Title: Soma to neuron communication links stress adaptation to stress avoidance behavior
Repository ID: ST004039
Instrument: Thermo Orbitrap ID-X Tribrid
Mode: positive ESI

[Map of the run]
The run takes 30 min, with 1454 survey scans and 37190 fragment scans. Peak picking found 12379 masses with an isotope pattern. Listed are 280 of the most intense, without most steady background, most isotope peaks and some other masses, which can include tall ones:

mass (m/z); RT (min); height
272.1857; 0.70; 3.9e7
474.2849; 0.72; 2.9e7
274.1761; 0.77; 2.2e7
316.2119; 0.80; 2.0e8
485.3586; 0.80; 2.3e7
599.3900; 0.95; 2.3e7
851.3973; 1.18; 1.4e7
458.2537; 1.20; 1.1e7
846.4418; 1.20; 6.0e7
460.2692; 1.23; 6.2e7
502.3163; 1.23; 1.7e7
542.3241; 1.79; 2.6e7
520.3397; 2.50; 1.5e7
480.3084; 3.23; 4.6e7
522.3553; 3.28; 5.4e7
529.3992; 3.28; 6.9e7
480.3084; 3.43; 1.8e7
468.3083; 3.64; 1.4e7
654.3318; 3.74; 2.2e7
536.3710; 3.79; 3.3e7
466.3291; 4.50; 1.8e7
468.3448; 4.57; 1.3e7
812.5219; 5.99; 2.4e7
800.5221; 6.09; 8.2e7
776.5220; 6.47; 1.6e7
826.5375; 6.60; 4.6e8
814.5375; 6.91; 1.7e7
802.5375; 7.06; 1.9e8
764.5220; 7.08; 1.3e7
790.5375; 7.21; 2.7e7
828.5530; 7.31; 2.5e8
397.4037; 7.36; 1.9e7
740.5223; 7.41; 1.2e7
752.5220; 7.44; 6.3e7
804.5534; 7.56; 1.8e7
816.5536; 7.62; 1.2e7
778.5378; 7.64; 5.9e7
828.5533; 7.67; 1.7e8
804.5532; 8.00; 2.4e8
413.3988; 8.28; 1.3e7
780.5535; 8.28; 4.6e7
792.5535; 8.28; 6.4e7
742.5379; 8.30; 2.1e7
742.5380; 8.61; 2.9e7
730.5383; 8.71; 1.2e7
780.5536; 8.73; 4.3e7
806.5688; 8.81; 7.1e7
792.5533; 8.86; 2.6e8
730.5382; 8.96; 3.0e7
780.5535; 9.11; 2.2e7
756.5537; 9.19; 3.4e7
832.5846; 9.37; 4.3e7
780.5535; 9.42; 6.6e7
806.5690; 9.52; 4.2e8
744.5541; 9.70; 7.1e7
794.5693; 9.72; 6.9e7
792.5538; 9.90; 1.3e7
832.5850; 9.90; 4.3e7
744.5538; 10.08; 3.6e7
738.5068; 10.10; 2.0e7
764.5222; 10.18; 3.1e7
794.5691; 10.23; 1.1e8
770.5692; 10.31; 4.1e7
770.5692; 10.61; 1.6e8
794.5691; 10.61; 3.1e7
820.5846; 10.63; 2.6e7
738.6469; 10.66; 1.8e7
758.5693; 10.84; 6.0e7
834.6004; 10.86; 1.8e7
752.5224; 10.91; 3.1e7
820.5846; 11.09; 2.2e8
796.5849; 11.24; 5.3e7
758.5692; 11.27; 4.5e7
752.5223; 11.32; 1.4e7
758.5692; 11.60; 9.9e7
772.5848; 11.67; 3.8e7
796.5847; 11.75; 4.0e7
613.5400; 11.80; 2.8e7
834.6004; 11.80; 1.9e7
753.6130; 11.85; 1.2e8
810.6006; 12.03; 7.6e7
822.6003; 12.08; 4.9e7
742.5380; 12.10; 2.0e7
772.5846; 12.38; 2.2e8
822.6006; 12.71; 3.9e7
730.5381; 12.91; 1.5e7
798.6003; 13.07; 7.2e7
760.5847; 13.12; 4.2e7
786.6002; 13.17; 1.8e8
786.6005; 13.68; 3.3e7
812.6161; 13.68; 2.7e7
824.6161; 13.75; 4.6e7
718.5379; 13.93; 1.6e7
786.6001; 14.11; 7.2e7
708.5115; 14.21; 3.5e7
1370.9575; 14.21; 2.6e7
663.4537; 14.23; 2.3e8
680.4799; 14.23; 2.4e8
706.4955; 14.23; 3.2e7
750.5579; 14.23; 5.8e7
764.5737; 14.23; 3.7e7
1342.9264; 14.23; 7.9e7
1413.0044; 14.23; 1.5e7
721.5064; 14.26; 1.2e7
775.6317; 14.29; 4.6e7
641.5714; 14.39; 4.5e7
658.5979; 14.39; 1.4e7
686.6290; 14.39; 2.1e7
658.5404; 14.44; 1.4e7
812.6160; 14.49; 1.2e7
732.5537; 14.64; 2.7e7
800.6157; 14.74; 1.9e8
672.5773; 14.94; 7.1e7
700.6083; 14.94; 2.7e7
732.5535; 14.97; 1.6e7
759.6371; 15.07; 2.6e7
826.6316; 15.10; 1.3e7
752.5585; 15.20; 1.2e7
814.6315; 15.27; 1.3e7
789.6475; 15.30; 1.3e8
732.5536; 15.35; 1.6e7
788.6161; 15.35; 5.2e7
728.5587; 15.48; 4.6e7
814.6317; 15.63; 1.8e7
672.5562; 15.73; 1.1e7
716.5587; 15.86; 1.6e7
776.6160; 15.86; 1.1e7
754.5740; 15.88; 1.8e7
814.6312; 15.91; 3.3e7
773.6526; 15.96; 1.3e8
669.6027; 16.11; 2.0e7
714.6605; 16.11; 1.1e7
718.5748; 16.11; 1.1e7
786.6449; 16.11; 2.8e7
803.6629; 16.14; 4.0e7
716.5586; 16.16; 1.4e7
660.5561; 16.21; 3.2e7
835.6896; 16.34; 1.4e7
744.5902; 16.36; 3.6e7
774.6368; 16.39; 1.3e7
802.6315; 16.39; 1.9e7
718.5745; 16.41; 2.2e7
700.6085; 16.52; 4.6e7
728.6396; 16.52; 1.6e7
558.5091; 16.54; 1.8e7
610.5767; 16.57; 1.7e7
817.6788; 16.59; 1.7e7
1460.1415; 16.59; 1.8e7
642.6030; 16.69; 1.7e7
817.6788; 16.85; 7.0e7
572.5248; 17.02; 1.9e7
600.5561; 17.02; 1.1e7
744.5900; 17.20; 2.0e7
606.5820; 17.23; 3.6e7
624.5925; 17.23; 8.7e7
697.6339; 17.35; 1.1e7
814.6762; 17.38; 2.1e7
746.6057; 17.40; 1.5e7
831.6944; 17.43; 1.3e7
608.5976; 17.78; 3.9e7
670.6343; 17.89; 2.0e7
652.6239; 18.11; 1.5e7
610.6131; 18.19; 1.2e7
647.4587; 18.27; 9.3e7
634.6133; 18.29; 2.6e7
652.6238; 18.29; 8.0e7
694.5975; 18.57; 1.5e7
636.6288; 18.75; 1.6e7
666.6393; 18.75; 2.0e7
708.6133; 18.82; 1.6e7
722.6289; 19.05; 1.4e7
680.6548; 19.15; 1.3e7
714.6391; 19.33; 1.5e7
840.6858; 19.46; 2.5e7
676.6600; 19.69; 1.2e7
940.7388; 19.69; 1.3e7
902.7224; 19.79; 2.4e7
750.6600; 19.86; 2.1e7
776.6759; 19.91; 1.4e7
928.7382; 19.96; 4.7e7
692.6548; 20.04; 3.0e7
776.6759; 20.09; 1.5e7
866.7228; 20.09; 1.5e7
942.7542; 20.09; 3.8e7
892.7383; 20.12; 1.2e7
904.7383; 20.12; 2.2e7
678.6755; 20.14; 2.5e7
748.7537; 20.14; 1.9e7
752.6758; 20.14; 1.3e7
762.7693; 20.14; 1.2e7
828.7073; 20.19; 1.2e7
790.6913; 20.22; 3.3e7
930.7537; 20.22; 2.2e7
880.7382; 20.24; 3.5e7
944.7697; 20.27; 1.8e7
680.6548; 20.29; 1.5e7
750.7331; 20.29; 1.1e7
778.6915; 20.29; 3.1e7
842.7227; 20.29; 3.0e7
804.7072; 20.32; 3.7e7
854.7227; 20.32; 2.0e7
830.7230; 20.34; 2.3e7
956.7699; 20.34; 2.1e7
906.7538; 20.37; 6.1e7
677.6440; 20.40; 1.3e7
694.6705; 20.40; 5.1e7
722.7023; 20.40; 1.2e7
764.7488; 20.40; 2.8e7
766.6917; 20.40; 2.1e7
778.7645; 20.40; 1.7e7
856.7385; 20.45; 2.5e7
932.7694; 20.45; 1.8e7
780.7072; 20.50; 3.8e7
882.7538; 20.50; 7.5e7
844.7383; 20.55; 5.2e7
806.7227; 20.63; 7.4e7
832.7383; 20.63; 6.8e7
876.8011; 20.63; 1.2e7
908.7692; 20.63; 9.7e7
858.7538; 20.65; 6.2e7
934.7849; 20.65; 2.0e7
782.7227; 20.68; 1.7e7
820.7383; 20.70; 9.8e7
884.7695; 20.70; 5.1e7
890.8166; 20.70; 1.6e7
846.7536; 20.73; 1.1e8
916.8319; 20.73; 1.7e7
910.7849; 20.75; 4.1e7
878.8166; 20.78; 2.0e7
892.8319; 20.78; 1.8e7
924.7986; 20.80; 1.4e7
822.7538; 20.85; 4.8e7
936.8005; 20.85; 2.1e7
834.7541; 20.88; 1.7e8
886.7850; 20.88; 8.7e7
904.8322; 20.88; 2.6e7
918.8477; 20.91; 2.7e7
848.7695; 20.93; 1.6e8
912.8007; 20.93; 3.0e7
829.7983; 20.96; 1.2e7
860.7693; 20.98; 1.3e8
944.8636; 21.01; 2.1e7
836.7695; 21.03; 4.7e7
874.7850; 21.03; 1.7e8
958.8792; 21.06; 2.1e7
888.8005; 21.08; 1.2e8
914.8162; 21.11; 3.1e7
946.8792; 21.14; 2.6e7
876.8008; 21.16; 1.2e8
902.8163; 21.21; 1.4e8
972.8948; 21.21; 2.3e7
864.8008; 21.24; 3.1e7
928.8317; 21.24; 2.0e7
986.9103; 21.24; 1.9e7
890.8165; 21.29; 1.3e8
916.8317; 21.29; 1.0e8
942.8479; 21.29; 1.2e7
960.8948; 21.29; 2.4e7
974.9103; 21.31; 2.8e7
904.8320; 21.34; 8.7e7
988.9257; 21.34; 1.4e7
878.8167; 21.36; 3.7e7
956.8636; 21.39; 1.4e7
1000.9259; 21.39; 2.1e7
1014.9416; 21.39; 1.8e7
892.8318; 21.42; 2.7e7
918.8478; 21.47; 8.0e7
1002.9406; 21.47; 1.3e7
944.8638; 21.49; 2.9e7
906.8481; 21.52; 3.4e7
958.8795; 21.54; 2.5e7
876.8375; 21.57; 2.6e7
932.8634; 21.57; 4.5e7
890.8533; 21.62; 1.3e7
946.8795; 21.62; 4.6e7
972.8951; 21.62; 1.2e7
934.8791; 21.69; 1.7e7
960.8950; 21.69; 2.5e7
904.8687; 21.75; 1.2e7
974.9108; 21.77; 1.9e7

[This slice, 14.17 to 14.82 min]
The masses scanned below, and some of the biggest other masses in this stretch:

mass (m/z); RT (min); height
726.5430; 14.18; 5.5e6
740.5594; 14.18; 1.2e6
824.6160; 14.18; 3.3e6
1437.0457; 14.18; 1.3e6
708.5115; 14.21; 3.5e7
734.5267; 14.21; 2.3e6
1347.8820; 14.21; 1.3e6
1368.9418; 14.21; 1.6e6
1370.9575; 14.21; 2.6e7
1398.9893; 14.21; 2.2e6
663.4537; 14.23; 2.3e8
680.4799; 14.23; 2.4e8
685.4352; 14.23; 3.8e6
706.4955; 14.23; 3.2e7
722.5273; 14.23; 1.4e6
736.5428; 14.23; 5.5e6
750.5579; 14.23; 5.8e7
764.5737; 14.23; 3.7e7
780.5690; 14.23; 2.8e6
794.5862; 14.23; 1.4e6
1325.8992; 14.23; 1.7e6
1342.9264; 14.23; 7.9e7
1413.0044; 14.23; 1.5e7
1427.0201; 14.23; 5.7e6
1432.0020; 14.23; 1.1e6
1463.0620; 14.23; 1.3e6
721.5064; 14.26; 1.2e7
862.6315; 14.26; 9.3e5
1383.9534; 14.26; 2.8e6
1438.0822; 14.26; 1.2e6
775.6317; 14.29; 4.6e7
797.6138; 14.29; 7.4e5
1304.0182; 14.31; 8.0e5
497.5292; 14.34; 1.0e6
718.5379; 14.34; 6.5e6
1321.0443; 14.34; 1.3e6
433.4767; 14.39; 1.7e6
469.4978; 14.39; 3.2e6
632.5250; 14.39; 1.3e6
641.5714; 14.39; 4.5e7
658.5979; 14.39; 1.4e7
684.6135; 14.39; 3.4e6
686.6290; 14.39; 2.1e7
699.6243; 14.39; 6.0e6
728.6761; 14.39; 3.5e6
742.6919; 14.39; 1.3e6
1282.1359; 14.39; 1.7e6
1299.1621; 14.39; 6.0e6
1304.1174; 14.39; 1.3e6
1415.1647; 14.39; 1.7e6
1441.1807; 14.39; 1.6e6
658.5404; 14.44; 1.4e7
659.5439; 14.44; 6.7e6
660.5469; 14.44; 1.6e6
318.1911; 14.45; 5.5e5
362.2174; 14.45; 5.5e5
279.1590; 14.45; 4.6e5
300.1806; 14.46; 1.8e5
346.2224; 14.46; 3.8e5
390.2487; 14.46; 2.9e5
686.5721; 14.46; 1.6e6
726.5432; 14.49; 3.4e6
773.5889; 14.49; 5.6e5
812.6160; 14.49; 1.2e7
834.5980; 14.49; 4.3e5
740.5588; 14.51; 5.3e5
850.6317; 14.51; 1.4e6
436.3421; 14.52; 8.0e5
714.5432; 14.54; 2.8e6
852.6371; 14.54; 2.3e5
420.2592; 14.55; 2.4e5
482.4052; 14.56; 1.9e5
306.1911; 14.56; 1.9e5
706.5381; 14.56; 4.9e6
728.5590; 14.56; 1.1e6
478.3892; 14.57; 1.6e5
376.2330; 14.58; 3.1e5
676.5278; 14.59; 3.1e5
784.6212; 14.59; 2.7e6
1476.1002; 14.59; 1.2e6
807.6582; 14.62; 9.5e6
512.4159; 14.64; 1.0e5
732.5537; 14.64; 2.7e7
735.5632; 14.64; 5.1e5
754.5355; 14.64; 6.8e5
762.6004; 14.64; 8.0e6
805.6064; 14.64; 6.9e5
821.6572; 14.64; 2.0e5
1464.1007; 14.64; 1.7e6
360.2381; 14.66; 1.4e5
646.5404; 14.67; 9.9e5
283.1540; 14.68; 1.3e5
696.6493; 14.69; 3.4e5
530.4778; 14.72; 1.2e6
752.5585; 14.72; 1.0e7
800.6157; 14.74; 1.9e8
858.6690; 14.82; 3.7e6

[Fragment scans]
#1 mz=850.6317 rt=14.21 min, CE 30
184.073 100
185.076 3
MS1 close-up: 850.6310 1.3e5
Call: Ion formula C49H89NO8P+; adduct and structure open.
Annotated peaks:
  184.073 C5H15NO4P+

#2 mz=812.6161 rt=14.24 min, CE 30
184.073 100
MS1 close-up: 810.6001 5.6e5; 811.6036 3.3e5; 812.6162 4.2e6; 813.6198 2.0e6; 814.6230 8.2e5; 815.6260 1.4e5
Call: Lipid PC 38:3 (C46H86NO8P, [M+H]+); chains and positions are not fixed.
Annotated peaks:
  184.073 C5H15NO4P+

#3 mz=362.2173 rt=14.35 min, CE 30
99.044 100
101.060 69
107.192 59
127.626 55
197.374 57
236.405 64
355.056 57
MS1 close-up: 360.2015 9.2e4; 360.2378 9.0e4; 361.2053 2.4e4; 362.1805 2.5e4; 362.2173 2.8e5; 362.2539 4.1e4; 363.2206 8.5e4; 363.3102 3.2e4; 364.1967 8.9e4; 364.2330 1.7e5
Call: Tentative composition C17H32NO7+. This scan alone may not settle the call. Some main peaks are unassigned, so the spectrum may be mixed.

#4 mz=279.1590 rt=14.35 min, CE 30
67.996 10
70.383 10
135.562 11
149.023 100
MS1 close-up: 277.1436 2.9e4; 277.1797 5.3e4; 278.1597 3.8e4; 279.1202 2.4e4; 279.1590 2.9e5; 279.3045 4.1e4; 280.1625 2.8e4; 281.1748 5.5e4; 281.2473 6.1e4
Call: Ion formula C16H23O4+; adduct and structure open. Class: Benzene and substituted derivatives. This scan alone may not settle the call.
Possible structures for C16H22O4 [M+H]+ (probability):
  Diisobutyl phthalate, CC(C)COC(=O)c1ccccc1C(=O)OCC(C)C, p=23%
  Dibutyl phthalate, CCCCOC(=O)c1ccccc1C(=O)OCCCC, p=5%
  Octyl hydrogen phthalate, CCCCCCCCOC(=O)c1ccccc1C(=O)O, p=5%
  none of these, p=67%
Annotated peaks:
  149.023 C8H5O3+ (C8H18O lost)

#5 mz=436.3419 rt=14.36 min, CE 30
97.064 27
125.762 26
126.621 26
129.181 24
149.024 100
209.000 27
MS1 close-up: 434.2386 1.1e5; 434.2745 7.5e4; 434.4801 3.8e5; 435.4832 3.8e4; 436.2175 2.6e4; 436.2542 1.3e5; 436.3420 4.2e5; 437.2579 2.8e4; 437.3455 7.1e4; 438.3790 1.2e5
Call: Tentative composition C26H46NO4+. Class: Benzene and substituted derivatives.
Annotated peaks:
  149.024 C8H5O3+
  97.064 C6H9O+

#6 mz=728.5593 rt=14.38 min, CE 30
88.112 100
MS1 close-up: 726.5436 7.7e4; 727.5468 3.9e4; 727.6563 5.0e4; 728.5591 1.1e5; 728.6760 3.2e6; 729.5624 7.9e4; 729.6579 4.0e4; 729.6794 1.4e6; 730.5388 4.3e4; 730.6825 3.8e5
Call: C41H79NO7P+; most likely C41H78NO7P as [M+H]+. No structure assigned. This scan alone may not settle the call. The spectrum may be mixed.
Annotated peaks:
  88.112 C5H14N+

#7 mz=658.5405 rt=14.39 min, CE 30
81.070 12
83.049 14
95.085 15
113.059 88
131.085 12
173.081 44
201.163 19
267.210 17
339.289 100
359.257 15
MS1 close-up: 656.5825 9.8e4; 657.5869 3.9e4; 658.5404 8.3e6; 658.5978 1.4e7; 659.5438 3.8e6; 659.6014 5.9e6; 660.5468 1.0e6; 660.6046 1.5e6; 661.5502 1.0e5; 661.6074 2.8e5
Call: Tentative composition C41H72NO5+.
Annotated peaks:
  359.257 C23H35O3+
  339.289 C21H39O3+
  267.210 C20H27+
  201.163 C15H21+
  173.081 C8H13O4+
  131.085 C10H11+
  113.059 C6H9O2+
  95.085 C7H11+
  83.049 C5H7O+
  81.070 C6H9+

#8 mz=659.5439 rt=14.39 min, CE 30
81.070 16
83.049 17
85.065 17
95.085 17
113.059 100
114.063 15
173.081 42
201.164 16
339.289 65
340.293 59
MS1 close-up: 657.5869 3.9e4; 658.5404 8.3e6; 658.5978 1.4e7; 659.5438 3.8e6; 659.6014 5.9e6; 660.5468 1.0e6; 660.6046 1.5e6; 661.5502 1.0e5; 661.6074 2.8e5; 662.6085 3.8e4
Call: Tentative composition C41H72NO5+. The spectrum may be mixed.

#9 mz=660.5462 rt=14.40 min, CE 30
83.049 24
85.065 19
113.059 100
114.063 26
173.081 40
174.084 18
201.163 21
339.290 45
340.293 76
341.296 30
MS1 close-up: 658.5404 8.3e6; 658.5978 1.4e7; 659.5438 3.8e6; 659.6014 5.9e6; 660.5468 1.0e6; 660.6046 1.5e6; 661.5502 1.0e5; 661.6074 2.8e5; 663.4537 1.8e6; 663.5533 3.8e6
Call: Small ions: 173.081 C8H13O4+, 113.059 C6H9O2+, 85.065 C5H9O+, 83.049 C5H7O+. The spectrum may be mixed.

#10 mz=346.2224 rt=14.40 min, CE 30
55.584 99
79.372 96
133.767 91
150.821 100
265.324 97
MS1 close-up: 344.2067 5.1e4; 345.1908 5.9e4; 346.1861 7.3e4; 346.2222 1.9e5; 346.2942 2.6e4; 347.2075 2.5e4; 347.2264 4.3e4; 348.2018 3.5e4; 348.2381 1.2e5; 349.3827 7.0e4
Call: Tentative composition C17H32NO6+. This scan alone may not settle the call. Some main peaks are unassigned, so the spectrum may be mixed.

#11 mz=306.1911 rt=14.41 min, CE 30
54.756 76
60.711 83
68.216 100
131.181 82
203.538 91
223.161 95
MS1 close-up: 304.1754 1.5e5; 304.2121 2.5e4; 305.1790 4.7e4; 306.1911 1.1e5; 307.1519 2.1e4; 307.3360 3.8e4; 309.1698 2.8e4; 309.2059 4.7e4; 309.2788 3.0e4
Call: Tentative composition C14H28NO6+. This scan alone may not settle the call. Some main peaks are unassigned, so the spectrum may be mixed.

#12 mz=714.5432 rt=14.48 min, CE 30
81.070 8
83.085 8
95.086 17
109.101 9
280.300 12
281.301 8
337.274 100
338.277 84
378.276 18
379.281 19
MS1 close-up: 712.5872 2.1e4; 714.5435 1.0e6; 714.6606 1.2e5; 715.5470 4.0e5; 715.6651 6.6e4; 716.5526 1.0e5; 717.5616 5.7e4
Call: C40H77NO7P+; most likely C40H76NO7P as [M+H]+. No structure assigned. Class: Glycerophospholipids.
Annotated peaks:
  378.276 C19H41NO4P+
  337.274 C21H37O3+
  280.300 C19H38N+
  109.101 C8H13+
  95.086 C7H11+
  83.085 C6H11+
  81.070 C6H9+

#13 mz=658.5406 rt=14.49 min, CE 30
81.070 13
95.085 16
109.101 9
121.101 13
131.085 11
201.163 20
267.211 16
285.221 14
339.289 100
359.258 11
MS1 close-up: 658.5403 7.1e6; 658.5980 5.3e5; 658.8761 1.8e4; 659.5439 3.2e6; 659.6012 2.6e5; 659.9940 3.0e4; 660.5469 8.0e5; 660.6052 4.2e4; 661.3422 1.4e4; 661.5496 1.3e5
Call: [M+NH4]+ of DG 18:1_20:5, C41H68O5 (rule-based lipid annotation).
Annotated peaks:
  359.258 C23H35O3+
  339.289 C21H39O3+
  285.221 C20H29O+
  267.211 C20H27+
  201.163 C15H21+
  131.085 C10H11+
  121.101 C9H13+
  109.101 C8H13+
  95.085 C7H11+
  81.070 C6H9+

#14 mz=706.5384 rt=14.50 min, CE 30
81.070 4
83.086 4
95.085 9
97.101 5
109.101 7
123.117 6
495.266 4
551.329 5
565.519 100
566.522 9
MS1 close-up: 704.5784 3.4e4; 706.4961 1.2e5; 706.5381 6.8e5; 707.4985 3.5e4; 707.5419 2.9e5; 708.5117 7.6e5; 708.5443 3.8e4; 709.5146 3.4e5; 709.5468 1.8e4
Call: Level 3: PE 33:0 | C38H76NO8P | [M+H]+.
Annotated peaks:
  565.519 C36H69O4+ (C2H8NO4P lost)
  123.117 C9H15+
  109.101 C8H13+
  97.101 C7H13+
  95.085 C7H11+
  81.070 C6H9+

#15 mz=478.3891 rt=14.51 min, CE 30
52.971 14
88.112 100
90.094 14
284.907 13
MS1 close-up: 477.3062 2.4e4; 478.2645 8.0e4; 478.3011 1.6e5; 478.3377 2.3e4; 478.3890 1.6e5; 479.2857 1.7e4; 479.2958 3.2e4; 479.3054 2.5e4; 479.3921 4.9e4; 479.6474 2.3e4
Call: Ion formula C29H52NO4+; adduct and structure open. Class: Steroids and steroid derivatives.
Annotated peaks:
  88.112 C5H14N+

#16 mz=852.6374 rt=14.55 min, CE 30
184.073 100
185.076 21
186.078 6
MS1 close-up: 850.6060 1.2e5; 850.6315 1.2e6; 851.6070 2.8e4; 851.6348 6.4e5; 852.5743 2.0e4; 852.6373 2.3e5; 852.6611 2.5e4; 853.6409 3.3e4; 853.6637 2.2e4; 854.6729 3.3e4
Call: Tentative composition C49H89NO8P+.

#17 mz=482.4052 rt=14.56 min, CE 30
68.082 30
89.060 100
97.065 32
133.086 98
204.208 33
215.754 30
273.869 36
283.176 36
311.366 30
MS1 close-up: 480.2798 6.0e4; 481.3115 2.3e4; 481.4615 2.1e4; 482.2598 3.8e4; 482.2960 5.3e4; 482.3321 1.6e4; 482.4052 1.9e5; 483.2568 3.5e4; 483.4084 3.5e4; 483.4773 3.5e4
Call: C25H56NO7+; most likely C25H52O7 as [M+NH4]+. No structure assigned. Class: Organooxygen compounds. This scan alone may not settle the call.
Annotated peaks:
  311.366 C22H47+ (C3H9NO7 lost)
  97.065 C6H9O+

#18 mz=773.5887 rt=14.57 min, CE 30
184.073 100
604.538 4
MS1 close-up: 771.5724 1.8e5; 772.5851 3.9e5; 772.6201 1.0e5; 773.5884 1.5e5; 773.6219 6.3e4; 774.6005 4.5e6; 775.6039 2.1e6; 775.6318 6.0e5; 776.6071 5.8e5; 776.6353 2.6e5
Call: Lipid PE 38:2 (C43H82NO8P, [M+H]+); chains and positions are not fixed. The selected precursor is its M+1 isotope peak.

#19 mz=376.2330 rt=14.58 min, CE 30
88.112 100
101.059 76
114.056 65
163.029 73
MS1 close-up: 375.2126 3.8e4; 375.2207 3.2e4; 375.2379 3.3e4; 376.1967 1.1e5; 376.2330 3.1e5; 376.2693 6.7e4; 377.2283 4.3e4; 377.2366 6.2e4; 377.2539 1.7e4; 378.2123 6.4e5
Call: Tentative composition C18H34NO7+. This scan alone may not settle the call.
Annotated peaks:
  101.059 C5H9O2+
  88.112 C5H14N+

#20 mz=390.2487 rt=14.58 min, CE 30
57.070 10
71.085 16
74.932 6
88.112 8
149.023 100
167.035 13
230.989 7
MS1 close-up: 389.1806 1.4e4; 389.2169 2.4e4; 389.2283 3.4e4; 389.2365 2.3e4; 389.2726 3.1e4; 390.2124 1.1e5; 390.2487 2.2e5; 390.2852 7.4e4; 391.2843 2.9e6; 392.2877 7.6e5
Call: Small ions: 88.112 C5H14N+, 71.085 C5H11+, 57.070 C4H9+.

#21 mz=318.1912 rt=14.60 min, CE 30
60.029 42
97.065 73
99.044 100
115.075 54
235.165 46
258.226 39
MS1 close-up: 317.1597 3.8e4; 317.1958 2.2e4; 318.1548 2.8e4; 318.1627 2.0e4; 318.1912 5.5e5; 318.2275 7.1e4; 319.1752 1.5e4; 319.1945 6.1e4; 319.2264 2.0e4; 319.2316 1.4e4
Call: Tentative composition C15H28NO6+. This scan alone may not settle the call.
Annotated peaks:
  115.075 C6H11O2+
  99.044 C5H7O2+
  97.065 C6H9O+

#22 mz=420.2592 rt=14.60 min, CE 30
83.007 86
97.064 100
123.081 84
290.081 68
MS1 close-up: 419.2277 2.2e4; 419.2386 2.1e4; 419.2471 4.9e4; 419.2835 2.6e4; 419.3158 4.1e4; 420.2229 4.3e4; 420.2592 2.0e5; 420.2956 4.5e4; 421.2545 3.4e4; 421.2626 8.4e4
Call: Tentative composition C20H38NO8+. This ion alone may not settle the call.
Annotated peaks:
  123.081 C8H11O+
  97.064 C6H9O+

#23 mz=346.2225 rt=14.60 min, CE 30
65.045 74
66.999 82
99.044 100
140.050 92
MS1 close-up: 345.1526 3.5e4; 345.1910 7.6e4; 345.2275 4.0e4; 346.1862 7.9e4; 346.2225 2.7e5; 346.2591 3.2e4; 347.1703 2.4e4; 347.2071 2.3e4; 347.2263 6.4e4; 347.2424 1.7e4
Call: Tentative composition C17H32NO6+. This scan alone may not settle the call.
Annotated peaks:
  140.050 C10H6N+
  99.044 C5H7O2+

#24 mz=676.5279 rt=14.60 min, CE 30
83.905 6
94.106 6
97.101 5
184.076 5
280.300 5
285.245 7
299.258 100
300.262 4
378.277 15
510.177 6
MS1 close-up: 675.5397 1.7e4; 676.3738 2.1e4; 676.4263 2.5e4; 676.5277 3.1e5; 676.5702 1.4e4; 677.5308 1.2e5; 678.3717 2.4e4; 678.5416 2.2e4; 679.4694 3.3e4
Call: C37H75NO7P+; most likely C37H74NO7P as [M+H]+. No structure assigned. Class: Glycerophospholipids.
Annotated peaks:
  378.277 C19H41NO4P+
  299.258 C18H35O3+
  280.300 C19H38N+
  184.076 C12H10NO+
  97.101 C7H13+

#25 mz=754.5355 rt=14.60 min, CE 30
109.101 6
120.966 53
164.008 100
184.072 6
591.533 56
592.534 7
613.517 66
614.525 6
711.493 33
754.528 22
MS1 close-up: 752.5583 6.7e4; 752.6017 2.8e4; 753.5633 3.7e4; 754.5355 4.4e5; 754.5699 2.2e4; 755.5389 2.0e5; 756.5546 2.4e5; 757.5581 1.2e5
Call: Ion formula C40H78NNaO8P+; adduct and structure open. Class: Glycerophospholipids.
Annotated peaks:
  754.528 C40H78NNaO8P+ precursor
  711.493 C38H73NaO8P+ (C2H5N lost)
  613.517 C38H70NaO4+ (C2H8NO4P lost)
  591.533 C38H71O4+ (C2H7NNaO4P lost)
  164.008 C2H8NNaO4P+
  109.101 C8H13+

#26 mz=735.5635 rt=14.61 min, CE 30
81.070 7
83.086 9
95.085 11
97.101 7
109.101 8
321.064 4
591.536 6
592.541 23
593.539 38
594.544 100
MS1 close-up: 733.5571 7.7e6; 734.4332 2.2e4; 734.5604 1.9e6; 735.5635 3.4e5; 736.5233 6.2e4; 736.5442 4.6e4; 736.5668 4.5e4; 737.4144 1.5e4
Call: Ion formula C39H80N2O8P+; adduct and structure open. This ion alone may not settle the call.
Annotated peaks:
  594.544 C37H72NO4+ (C2H8NO4P lost)
  592.541 C34H75NO4P+ (C5H5NO4 lost)
  109.101 C8H13+
  97.101 C7H13+
  95.085 C7H11+
  83.086 C6H11+
  81.070 C6H9+

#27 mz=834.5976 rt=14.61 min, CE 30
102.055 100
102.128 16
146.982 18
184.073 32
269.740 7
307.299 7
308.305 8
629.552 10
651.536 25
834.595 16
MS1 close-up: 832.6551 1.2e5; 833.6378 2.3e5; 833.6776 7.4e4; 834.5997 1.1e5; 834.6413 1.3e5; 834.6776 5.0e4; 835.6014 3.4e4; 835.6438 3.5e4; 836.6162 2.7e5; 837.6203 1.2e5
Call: Small ions: 102.128 C6H16N+, 102.055 C4H8NO2+. The spectrum may be mixed.

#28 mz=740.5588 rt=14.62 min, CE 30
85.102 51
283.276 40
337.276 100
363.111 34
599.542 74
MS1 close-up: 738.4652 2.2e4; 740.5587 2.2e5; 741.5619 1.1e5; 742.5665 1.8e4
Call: Tentative composition C42H79NO7P+.
Annotated peaks:
  337.276 C24H35N+•
  85.102 C6H13+

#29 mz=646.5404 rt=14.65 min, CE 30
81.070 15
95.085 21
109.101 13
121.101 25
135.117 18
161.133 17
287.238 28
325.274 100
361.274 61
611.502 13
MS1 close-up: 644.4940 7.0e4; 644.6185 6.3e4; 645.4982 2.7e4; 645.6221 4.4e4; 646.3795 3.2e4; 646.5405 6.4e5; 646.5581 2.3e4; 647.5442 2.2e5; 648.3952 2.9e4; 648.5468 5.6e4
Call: Lipid: DG 17:1_20:4 (C40H68O5, [M+NH4]+).
Annotated peaks:
  611.502 C40H67O4+ (H2O + NH3 lost)
  361.274 C23H37O3+
  325.274 C20H37O3+
  161.133 C12H17+
  135.117 C10H15+
  121.101 C9H13+
  109.101 C8H13+
  95.085 C7H11+
  81.070 C6H9+

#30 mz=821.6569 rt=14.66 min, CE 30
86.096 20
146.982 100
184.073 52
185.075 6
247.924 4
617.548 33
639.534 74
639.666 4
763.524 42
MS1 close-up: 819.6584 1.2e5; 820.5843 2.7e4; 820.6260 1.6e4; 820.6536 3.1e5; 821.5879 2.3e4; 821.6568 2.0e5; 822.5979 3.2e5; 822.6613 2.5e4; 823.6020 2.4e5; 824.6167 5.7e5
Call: Tentative composition C45H92N2O8P+. The selected precursor is its M+2 isotope peak.

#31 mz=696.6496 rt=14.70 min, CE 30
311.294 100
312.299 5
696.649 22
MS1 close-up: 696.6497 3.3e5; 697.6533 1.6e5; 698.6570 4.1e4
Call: Ion formula C43H86NO5+; adduct and structure open.
Annotated peaks:
  696.649 C43H86NO5+ precursor
  311.294 C20H39O2+

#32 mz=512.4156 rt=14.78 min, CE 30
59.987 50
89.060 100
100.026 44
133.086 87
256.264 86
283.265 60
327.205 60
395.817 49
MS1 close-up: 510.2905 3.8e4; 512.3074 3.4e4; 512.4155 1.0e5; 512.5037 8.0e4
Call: Tentative composition C26H58NO8+. This scan alone may not settle the call. The spectrum may be mixed.
Annotated peaks:
  256.264 C16H34NO+
  133.086 C6H13O3+
  89.060 C4H9O2+

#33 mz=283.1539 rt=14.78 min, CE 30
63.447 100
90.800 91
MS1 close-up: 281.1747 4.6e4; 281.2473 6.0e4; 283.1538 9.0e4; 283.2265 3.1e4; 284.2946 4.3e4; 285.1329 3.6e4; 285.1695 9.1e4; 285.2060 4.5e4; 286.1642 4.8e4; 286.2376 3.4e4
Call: Tentative composition C15H23O5+. This ion alone may not settle the call. Some main peaks are unassigned, so the spectrum may be mixed.

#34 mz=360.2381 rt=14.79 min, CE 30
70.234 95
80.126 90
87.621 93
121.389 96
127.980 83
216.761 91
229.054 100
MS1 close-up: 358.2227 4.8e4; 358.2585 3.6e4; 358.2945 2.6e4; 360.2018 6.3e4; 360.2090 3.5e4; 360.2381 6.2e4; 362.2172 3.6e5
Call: Tentative composition C18H34NO6+. This scan alone may not settle the call. Some main peaks are unassigned, so the spectrum may be mixed. The spectrum may be mixed.

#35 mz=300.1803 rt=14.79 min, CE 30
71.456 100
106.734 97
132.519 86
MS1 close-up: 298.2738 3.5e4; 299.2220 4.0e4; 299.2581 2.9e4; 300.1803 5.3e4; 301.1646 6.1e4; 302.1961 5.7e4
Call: Tentative composition C15H26NO5+. This scan alone may not settle the call. Some main peaks are unassigned, so the spectrum may be mixed.

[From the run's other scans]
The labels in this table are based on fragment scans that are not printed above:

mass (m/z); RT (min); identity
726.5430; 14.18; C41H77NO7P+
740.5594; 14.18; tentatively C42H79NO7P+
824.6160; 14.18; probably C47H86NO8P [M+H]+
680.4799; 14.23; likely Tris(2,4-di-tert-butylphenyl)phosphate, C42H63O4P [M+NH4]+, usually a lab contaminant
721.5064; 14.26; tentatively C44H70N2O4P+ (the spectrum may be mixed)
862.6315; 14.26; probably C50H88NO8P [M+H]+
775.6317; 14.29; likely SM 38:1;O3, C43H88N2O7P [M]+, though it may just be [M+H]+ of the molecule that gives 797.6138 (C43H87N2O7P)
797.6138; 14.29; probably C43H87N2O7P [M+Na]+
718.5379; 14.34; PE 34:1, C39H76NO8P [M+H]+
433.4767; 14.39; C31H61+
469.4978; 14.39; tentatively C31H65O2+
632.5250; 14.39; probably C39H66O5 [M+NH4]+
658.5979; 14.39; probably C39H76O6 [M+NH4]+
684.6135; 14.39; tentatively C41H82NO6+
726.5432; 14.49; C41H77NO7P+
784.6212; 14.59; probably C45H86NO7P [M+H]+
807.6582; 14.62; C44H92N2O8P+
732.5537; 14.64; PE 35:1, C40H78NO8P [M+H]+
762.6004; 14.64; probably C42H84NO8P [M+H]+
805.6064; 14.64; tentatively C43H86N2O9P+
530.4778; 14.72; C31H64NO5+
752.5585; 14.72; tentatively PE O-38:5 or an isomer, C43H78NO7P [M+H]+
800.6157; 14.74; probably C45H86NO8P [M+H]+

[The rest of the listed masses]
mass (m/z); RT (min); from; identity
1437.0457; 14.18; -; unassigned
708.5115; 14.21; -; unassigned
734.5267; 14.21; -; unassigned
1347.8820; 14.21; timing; probably [2M+Na]+ of the molecule that gives 680.4799 (likely Tris(2,4-di-tert-butylphenyl)phosphate), usually a lab contaminant
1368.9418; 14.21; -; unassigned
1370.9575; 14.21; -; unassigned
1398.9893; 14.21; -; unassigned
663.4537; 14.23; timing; probably [M+H]+ of the molecule that gives 680.4799 (likely Tris(2,4-di-tert-butylphenyl)phosphate), usually a lab contaminant
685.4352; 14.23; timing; probably [M+Na]+ of the molecule that gives 680.4799 (likely Tris(2,4-di-tert-butylphenyl)phosphate), usually a lab contaminant
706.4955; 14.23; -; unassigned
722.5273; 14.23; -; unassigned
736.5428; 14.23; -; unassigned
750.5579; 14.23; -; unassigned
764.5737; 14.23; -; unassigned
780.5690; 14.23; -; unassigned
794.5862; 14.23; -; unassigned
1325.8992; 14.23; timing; probably [2M+H]+ of the molecule that gives 680.4799 (likely Tris(2,4-di-tert-butylphenyl)phosphate), usually a lab contaminant
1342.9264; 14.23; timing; probably [2M+NH4]+ of the molecule that gives 680.4799 (likely Tris(2,4-di-tert-butylphenyl)phosphate), usually a lab contaminant
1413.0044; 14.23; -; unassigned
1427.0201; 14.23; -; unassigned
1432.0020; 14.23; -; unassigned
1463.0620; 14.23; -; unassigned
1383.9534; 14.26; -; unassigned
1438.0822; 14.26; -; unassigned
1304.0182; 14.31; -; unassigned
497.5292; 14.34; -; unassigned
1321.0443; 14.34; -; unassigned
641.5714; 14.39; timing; probably [M+H]+ of the molecule that gives 658.5979 (C39H76O6)
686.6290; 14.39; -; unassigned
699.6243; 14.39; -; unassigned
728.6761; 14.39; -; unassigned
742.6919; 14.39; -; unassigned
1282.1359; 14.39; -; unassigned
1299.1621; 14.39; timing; probably [2M+NH4]+ of the molecule that gives 658.5979 (C39H76O6)
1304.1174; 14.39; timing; probably [2M+Na]+ of the molecule that gives 658.5979 (C39H76O6)
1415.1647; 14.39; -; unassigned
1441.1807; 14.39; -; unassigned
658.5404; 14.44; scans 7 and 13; DG 18:1_20:5, C41H68O5 [M+NH4]+
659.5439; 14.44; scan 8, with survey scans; probably an isotope peak of 658.5404
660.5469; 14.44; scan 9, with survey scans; probably an isotope peak of 658.5404
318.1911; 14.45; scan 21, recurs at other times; tentatively C15H28NO6+ (perhaps background, or a peak's tail)
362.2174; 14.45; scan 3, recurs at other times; tentatively C17H32NO7+ (the spectrum may be mixed) (perhaps background, or a peak's tail)
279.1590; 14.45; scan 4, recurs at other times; probably C16H23O4+ (perhaps background, or a peak's tail)
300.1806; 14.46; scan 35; tentatively C15H26NO5+ (the spectrum may be mixed)
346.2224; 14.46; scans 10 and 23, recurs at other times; tentatively C17H32NO6+ (the spectrum may be mixed) (perhaps background, or a peak's tail)
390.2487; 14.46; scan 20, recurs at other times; unassigned (perhaps background, or a peak's tail)
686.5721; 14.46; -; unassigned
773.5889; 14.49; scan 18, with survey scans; probably an isotope peak of 772.5854
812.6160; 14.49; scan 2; PC 38:3, C46H86NO8P [M+H]+
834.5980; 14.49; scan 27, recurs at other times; unassigned (perhaps background, or a peak's tail)
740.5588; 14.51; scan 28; tentatively C42H79NO7P+
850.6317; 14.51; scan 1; C49H89NO8P+
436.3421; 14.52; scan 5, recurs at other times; tentatively C26H46NO4+ (perhaps background, or a peak's tail)
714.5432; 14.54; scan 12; probably C40H76NO7P [M+H]+
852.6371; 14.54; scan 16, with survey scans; probably an isotope peak of 850.6317
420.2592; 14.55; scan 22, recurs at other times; tentatively C20H38NO8+ (perhaps background, or a peak's tail)
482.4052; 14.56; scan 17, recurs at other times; probably C25H52O7 [M+NH4]+ (perhaps background, or a peak's tail)
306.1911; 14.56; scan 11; tentatively C14H28NO6+ (the spectrum may be mixed)
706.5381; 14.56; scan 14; PE 33:0, C38H76NO8P [M+H]+
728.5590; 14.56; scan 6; probably C41H78NO7P [M+H]+ (the spectrum may be mixed)
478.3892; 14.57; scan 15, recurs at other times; C29H52NO4+ (perhaps background, or a peak's tail)
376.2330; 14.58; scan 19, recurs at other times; tentatively C18H34NO7+ (perhaps background, or a peak's tail)
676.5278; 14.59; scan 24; probably C37H74NO7P [M+H]+
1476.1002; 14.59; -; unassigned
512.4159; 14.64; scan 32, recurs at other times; tentatively C26H58NO8+ (the spectrum may be mixed) (perhaps background, or a peak's tail)
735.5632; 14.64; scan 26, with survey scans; probably an isotope peak of 732.5537, and not the ion that its scan alone suggests
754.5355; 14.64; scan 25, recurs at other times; C40H78NNaO8P+ (perhaps background, or a peak's tail)
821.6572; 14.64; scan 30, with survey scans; probably an isotope peak of 820.6541
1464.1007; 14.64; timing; probably [2M+H]+ of the molecule that gives 732.5537 (PE 35:1)
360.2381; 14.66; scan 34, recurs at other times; tentatively C18H34NO6+ (the spectrum may be mixed) (perhaps background, or a peak's tail)
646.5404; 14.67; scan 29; DG 17:1_20:4, C40H68O5 [M+NH4]+
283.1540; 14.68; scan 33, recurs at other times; tentatively C15H23O5+ (the spectrum may be mixed) (perhaps background, or a peak's tail)
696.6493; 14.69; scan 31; C43H86NO5+
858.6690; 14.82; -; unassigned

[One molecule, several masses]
- At 14.23 min, 6 masses probably come from one molecule, likely Tris(2,4-di-tert-butylphenyl)phosphate (C42H63O4P), usually a lab contaminant: 680.4799 [M+NH4]+, 663.4537 [M+H]+, 685.4352 [M+Na]+, 1325.8992 [2M+H]+, 1347.8820 [2M+Na]+ and 1342.9264 [2M+NH4]+.
- At 14.39 min, 4 masses probably come from one molecule, C39H76O6: 658.5979 [M+NH4]+, 641.5714 [M+H]+, 1304.1174 [2M+Na]+ and 1299.1621 [2M+NH4]+.
- At 14.64 min, 2 masses probably come from one molecule, PE 35:1 (C40H78NO8P): 732.5537 [M+H]+ and 1464.1007 [2M+H]+.